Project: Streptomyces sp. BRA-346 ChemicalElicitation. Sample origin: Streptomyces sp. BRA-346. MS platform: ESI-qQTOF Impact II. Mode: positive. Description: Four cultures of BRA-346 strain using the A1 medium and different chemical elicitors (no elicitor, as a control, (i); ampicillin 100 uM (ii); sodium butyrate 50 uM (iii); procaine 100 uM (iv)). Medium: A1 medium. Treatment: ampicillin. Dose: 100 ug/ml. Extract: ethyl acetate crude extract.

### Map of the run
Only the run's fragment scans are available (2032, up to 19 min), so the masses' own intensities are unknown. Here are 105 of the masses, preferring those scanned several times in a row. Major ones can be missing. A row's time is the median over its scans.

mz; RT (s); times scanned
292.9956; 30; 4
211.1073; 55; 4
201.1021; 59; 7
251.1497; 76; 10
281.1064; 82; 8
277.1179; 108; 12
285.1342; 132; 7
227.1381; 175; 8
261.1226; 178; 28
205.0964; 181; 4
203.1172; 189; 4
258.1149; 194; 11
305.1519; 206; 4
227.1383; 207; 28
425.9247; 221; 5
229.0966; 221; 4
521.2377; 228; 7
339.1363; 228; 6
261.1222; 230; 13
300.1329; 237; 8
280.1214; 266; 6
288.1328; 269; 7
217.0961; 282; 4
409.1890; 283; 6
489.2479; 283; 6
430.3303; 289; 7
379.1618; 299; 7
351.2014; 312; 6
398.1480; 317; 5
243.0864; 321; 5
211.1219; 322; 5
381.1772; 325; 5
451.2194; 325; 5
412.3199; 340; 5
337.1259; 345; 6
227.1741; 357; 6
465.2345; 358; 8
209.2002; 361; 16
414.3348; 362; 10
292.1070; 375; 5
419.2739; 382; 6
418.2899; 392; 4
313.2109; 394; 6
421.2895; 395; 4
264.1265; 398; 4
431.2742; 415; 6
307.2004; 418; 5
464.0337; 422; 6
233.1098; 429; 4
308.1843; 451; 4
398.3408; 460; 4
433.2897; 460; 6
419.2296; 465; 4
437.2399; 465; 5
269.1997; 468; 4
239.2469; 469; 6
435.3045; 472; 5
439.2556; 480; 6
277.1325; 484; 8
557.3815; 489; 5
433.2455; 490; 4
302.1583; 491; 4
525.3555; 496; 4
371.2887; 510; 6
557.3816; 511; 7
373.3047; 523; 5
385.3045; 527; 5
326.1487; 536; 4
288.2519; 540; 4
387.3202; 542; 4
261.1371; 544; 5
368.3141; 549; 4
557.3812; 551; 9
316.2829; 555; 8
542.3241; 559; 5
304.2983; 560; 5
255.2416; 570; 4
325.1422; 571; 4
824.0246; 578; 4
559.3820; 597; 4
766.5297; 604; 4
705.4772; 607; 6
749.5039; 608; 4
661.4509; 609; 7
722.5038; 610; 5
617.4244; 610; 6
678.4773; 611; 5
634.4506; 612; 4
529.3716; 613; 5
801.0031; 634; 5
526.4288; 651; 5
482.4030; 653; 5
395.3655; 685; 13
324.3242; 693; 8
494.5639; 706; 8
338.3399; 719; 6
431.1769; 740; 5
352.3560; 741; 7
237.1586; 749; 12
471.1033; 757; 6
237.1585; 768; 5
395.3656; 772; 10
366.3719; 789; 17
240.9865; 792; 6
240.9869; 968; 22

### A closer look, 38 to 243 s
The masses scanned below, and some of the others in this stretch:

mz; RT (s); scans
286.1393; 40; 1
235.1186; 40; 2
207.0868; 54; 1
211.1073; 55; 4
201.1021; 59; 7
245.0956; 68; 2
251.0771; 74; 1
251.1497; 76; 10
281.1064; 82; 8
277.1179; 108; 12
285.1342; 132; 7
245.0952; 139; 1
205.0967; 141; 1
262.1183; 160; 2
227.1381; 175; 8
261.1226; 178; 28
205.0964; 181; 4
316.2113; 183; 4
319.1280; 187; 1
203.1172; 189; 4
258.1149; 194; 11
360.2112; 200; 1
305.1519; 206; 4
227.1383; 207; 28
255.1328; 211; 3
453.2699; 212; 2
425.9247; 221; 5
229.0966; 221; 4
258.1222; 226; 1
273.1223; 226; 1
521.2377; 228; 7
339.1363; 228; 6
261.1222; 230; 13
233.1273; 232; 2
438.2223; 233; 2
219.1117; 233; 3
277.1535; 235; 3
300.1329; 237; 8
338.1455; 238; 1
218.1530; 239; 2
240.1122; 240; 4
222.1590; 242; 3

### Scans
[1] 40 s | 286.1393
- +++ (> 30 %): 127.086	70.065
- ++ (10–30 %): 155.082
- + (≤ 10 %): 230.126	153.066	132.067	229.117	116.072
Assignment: Likely Glycyl-prolyl-hydroxyproline, NCC(=O)N1CCCC1C(=O)N1CC(O)CC1C(=O)O or a close isomer (C12H19N3O5, [M+H]+). Class: Carboxylic acids and derivatives.
Peak formulas, by exact mass:
229.117 C10H17N2O4+ (loss of C2H3NO)
127.086 C6H11N2O+ (loss of C6H9NO4)
70.065 C4H8N+

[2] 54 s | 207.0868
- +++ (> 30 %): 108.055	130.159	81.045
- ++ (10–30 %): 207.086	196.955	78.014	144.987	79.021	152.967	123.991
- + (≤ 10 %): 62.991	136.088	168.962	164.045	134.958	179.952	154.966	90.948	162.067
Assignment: Best ion formula, uncertain: C9H11N4O2+. This scan alone may not settle the call. Much of the strong signal is not assigned to this ion.

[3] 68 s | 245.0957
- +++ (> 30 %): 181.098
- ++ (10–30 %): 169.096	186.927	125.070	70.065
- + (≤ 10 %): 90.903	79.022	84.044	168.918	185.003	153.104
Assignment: Fragments with one fitting formula: 125.070 C6H9N2O+, 84.044 C4H6NO+, 70.065 C4H8N+.

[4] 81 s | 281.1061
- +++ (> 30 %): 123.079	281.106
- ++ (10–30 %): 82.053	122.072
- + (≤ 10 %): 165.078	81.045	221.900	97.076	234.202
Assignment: Tentatively Cc1ncc(Cn2c(C)c(CCO)sc2=O)c(N)n1 (C12H16N4O2S, [M+H]+).
Peak formulas, by exact mass:
281.106 precursor
123.079 C6H9N3+•
122.072 C6H8N3+ (loss of C6H9NO2S)
81.045 C4H5N2+
Ranked candidates for C12H16N4O2S [M+H]+:
Cc1ncc(Cn2c(C)c(CCO)sc2=O)c(N)n1, p=0.66
something else, p=0.34

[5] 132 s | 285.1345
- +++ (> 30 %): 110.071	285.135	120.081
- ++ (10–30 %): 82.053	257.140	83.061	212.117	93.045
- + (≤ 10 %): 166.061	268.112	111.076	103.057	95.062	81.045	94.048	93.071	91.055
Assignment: Neutral losses: CO to 257.140. Fragments with one fitting formula: 93.045 C5H5N2+.

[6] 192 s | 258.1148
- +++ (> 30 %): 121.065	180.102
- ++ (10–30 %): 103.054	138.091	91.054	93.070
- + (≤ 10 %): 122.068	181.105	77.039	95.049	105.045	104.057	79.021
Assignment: The ion is C12H20NO3S+.
Peak formulas, by exact mass:
180.102 C10H14NO2+ (loss of C2H6OS)
138.091 C8H12NO+ (loss of C4H8O2S)
121.065 C8H9O+ (loss of C4H11NO2S)
103.054 C8H7+
93.070 C7H9+ (loss of C5H11NO3S)
91.054 C7H7+ (loss of C5H13NO3S)

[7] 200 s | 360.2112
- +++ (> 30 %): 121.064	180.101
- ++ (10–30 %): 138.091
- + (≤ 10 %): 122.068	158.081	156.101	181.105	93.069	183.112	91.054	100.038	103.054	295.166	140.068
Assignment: Best ion formula, uncertain: C16H30N3O6+. This spectrum alone may not be enough to confirm it.
Peak formulas, by exact mass:
180.101 C10H14NO2+ (loss of C6H16N2O4)
156.101 C8H14NO2+
138.091 C8H12NO+
121.064 C8H9O+

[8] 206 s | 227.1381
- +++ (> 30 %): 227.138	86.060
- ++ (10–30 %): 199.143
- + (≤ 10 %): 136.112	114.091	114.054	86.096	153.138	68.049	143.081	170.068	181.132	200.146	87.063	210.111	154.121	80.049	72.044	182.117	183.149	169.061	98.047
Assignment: cyclo(L-Leu-L-4-Hyp), C11H18N2O3, [M+H]+, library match (level 2). SMILES CC(C)CC1NC(=O)C2CC(O)CN2C1=O Stereochemistry is not determined.
Peak formulas, by exact mass:
227.138 precursor
210.111 C11H16NO3+ (loss of NH3)
199.143 C10H19N2O2+ (loss of CO)
183.149 C10H19N2O+ (loss of CO2)
182.117 C10H16NO2+ (loss of CH3NO)
181.132 C10H17N2O+ (loss of CH2O2)
154.121 C9H16NO+ (loss of C2H3NO2)
153.138 C9H17N2+ (loss of C2H2O3)
143.081 C6H11N2O2+ (loss of C5H8O)
136.112 C9H14N+ (loss of C2H5NO3)
114.091 C6H12NO+ (loss of C5H7NO2)
114.054 C5H8NO2+ (loss of C6H11NO)
86.096 C5H12N+ (loss of C6H7NO3)
86.060 C4H8NO+ (loss of C7H11NO2)
80.049 C5H6N+ (loss of C6H13NO3)
72.044 C3H6NO+ (loss of C8H13NO2)
68.049 C4H6N+ (loss of C7H13NO3)

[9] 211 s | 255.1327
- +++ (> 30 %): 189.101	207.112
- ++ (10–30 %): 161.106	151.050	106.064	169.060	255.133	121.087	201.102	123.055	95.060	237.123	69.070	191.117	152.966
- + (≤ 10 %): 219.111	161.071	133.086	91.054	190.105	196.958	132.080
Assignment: Ion C12H19N2O4+, likely [M+H]+ of C12H18N2O4; structure open.
Peak formulas, by exact mass:
255.133 precursor
219.111 C12H15N2O2+ (loss of 2 H2O)
207.112 C11H15N2O2+ (loss of CH4O2)
201.102 C12H13N2O+ (loss of 3 H2O)
191.117 C11H15N2O+ (loss of CH2O2 + H2O)
189.101 C11H13N2O+
169.060 C7H9N2O3+ (loss of C5H10O)
161.106 C10H13N2+ (loss of C2H6O4)
151.050 C7H7N2O2+ (loss of C5H12O2)
133.086 C6H13O3+ (loss of C6H6N2O)
132.080 C9H10N+ (loss of C3H9NO4)
123.055 C6H7N2O+ (loss of C6H12O3)
106.064 C7H8N+ (loss of C5H11NO4)
95.060 C5H7N2+ (loss of C7H12O4)
91.054 C7H7+ (loss of C5H12N2O4)
69.070 C5H9+ (loss of C7H10N2O4)

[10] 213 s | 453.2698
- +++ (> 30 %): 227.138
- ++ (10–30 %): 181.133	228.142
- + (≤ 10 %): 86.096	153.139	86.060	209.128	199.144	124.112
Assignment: Elutes with scan 8, and together they fit one molecule, C11H18N2O3, as [M+H]+ there and [2M+H]+ here. So this ion is probably C22H37N4O6+.
Peak formulas, by exact mass:
227.138 C11H19N2O3+
181.133 C10H17N2O+
153.139 C9H17N2+
86.096 C5H12N+
86.060 C4H8NO+

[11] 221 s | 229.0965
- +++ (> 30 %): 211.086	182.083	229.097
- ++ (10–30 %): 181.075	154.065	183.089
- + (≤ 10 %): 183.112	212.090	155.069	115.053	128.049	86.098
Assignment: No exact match. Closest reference: Velnacrine, Nc1c2c(nc3ccccc13)CCCC2O ([M+H]+ 215.1179), shifted by +13.9793 (+O -H2). That gives C13H12N2O2 ([M+H]+). Probably CH2 oxidized to a carbonyl; the site is not known. The formula is firmer than the structure.
Peak formulas, by exact mass:
229.097 precursor
211.086 C13H11N2O+ (loss of H2O)
182.083 C12H10N2+•
181.075 C12H9N2+ (loss of CH4O2)
115.053 C9H7+ (loss of C4H6N2O2)

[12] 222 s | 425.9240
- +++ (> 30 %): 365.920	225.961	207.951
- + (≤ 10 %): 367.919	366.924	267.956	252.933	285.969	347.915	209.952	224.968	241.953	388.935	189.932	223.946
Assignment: Likely inorganic or metal-containing ion.

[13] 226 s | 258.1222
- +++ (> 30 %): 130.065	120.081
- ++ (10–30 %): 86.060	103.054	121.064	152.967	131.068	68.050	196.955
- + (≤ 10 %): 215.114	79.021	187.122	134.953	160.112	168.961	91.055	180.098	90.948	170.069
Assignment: Best ion formula, uncertain: C14H16N3O2+.
Peak formulas, by exact mass:
187.122 C12H15N2+ (loss of C2HNO2)
160.112 C11H14N+ (loss of C3H2N2O2)
130.065 C9H8N+ (loss of C5H8N2O2)
121.064 C8H9O+ (loss of C6H7N3O)
120.081 C8H10N+ (loss of C6H6N2O2)
103.054 C8H7+ (loss of C6H9N3O2)
86.060 C4H8NO+ (loss of C10H8N2O)
68.050 C4H6N+ (loss of C10H10N2O2)

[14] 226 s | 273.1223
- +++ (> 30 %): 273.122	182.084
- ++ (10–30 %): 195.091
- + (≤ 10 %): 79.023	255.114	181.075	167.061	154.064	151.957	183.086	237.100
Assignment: The ion is C15H17N2O3+. This scan alone may not settle the call.

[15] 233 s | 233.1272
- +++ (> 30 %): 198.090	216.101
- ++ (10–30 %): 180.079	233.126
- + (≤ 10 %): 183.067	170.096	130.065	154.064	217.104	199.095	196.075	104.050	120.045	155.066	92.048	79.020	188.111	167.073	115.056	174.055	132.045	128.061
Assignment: Ion C13H17N2O2+, likely [M+H]+ of C13H16N2O2; structure open.
Peak formulas, by exact mass:
233.126 precursor
216.101 C13H14NO2+ (loss of NH3)
198.090 C13H12NO+ (loss of H2O + NH3)
180.079 C13H10N+ (loss of 2 H2O + NH3)
170.096 C12H12N+ (loss of CH5NO2)
154.064 C11H8N+
130.065 C9H8N+ (loss of C4H9NO2)
120.045 C7H6NO+ (loss of C6H11NO)

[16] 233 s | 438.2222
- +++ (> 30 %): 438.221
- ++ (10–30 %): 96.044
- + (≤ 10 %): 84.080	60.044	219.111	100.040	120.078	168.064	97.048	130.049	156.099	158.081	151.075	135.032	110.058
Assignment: Fragments with one fitting formula: 158.081 C7H12NO3+, 130.049 C5H8NO3+, 96.044 C5H6NO+, 84.080 C5H10N+, 60.044 C2H6NO+.

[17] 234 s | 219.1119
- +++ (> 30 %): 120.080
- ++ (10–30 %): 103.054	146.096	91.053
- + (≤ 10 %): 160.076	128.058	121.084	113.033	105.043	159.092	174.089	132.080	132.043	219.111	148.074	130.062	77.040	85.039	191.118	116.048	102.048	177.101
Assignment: Ion C12H15N2O2+, likely [M+H]+ of C12H14N2O2; structure open.
Peak formulas, by exact mass:
219.111 precursor
146.096 C10H12N+ (loss of C2H3NO2)
120.080 C8H10N+ (loss of C4H5NO2)
103.054 C8H7+ (loss of C4H8N2O2)
91.053 C7H7+ (loss of C5H8N2O2)
Ranked candidates for C12H14N2O2 [M+H]+:
Cyclo(L-Phe-Ala), CC1NC(=O)C(Cc2ccccc2)NC1=O, p=0.45
something else, p=0.55

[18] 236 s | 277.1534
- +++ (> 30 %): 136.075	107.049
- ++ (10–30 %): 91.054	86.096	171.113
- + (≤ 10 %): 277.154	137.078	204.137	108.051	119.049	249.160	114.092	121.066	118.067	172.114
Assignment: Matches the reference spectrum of Cyclo(Tyr-Leu). Formula C15H20N2O3, ion [M+H]+, structure CC(C)CC1NC(=O)C(Cc2ccc(O)cc2)NC1=O. A positional isomer or stereoisomer could give the same spectrum. (Organic acids and derivatives > Carboxylic acids and derivatives).
Peak formulas, by exact mass:
277.154 precursor
249.160 C14H21N2O2+ (loss of CO)
204.137 C13H18NO+ (loss of C2H3NO2)
171.113 C8H15N2O2+ (loss of C7H6O)
136.075 C8H10NO+ (loss of C7H11NO2)
119.049 C8H7O+ (loss of C7H14N2O2)
114.092 C6H12NO+ (loss of C9H9NO2)
107.049 C7H7O+ (loss of C8H14N2O2)
91.054 C7H7+ (loss of C8H14N2O3)
86.096 C5H12N+ (loss of C10H9NO3)

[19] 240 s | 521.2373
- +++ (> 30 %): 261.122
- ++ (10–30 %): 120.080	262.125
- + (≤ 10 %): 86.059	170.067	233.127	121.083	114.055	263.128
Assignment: The ion is C28H33N4O6+. Class: Carboxylic acids and derivatives.
Peak formulas, by exact mass:
261.122 C14H17N2O3+
120.080 C8H10N+
86.059 C4H8NO+

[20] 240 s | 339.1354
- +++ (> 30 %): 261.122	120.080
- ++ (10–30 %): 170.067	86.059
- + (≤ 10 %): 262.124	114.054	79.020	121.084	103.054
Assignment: Ranked ion formulas (unconfirmed): C16H23N2O4S+, score 0.78. If right, neutral C16H22N2O4S, [M+H]+. Assuming C16H23N2O4S+: fragment formulas: 261.122 C14H17N2O3+, 120.080 C8H10N+, 114.054 C5H8NO2+, 86.059 C4H8NO+, 79.020 C2H7OS+.

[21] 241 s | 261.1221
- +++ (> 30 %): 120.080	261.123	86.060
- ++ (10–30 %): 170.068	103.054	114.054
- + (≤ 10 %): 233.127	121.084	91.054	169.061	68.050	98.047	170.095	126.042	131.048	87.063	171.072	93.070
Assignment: The ion is C14H17N2O3+. Class: Carboxylic acids and derivatives.
Peak formulas, by exact mass:
261.123 precursor
233.127 C13H17N2O2+ (loss of CO)
170.068 C7H10N2O3+•
120.080 C8H10N+ (loss of C6H7NO3)
114.054 C5H8NO2+ (loss of C9H9NO)
103.054 C8H7+ (loss of C6H10N2O3)
91.054 C7H7+ (loss of C7H10N2O3)
86.060 C4H8NO+ (loss of C10H9NO2)

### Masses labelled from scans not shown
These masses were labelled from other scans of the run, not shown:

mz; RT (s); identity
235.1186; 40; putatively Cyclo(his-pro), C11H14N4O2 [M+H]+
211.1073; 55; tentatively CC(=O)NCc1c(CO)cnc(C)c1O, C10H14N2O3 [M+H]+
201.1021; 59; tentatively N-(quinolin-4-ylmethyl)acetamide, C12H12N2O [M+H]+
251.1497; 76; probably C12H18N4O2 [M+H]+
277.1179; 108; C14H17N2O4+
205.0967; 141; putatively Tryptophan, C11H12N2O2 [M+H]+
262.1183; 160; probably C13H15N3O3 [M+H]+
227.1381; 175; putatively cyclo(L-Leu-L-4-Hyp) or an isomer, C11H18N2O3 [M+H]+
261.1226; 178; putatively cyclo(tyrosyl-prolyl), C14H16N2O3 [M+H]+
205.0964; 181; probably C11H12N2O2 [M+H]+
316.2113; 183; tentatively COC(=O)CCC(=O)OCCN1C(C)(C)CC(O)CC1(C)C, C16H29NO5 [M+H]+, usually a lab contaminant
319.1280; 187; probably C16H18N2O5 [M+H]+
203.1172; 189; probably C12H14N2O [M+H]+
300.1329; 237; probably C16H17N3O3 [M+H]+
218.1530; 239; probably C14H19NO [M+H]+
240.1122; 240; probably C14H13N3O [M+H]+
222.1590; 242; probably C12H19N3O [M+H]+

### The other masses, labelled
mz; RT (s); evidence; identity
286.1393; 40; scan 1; likely Glycyl-prolyl-hydroxyproline or an isomer, C12H19N3O5 [M+H]+
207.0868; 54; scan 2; tentatively C9H11N4O2+ (the spectrum may be mixed)
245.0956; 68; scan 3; unknown
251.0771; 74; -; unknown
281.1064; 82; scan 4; tentatively Cc1ncc(Cn2c(C)c(CCO)sc2=O)c(N)n1, C12H16N4O2S [M+H]+
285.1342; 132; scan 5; unknown
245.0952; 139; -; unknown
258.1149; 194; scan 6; C12H20NO3S+
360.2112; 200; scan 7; tentatively C16H30N3O6+
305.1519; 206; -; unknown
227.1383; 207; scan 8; putatively cyclo(L-Leu-L-4-Hyp) or an isomer, C11H18N2O3 [M+H]+
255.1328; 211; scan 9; probably C12H18N2O4 [M+H]+
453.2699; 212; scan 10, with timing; probably [2M+H]+ of the molecule that gives 227.1383 (putatively cyclo(L-Leu-L-4-Hyp) or an isomer)
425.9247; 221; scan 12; probably an inorganic or metal-containing ion
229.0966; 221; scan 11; probably C13H12N2O2 [M+H]+
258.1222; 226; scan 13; tentatively C14H16N3O2+
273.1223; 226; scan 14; probably C15H17N2O3+
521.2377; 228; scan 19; C28H33N4O6+
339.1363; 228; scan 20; unknown
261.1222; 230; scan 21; C14H17N2O3+
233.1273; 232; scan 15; probably C13H16N2O2 [M+H]+
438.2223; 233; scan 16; unknown
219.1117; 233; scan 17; probably C12H14N2O2 [M+H]+
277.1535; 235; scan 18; putatively Cyclo(Tyr-Leu) or an isomer, C15H20N2O3 [M+H]+
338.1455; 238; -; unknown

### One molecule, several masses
- At 207 s, 2 masses probably come from one molecule, putatively cyclo(L-Leu-L-4-Hyp) or an isomer (C11H18N2O3): 227.1383 [M+H]+ and 453.2699 [2M+H]+.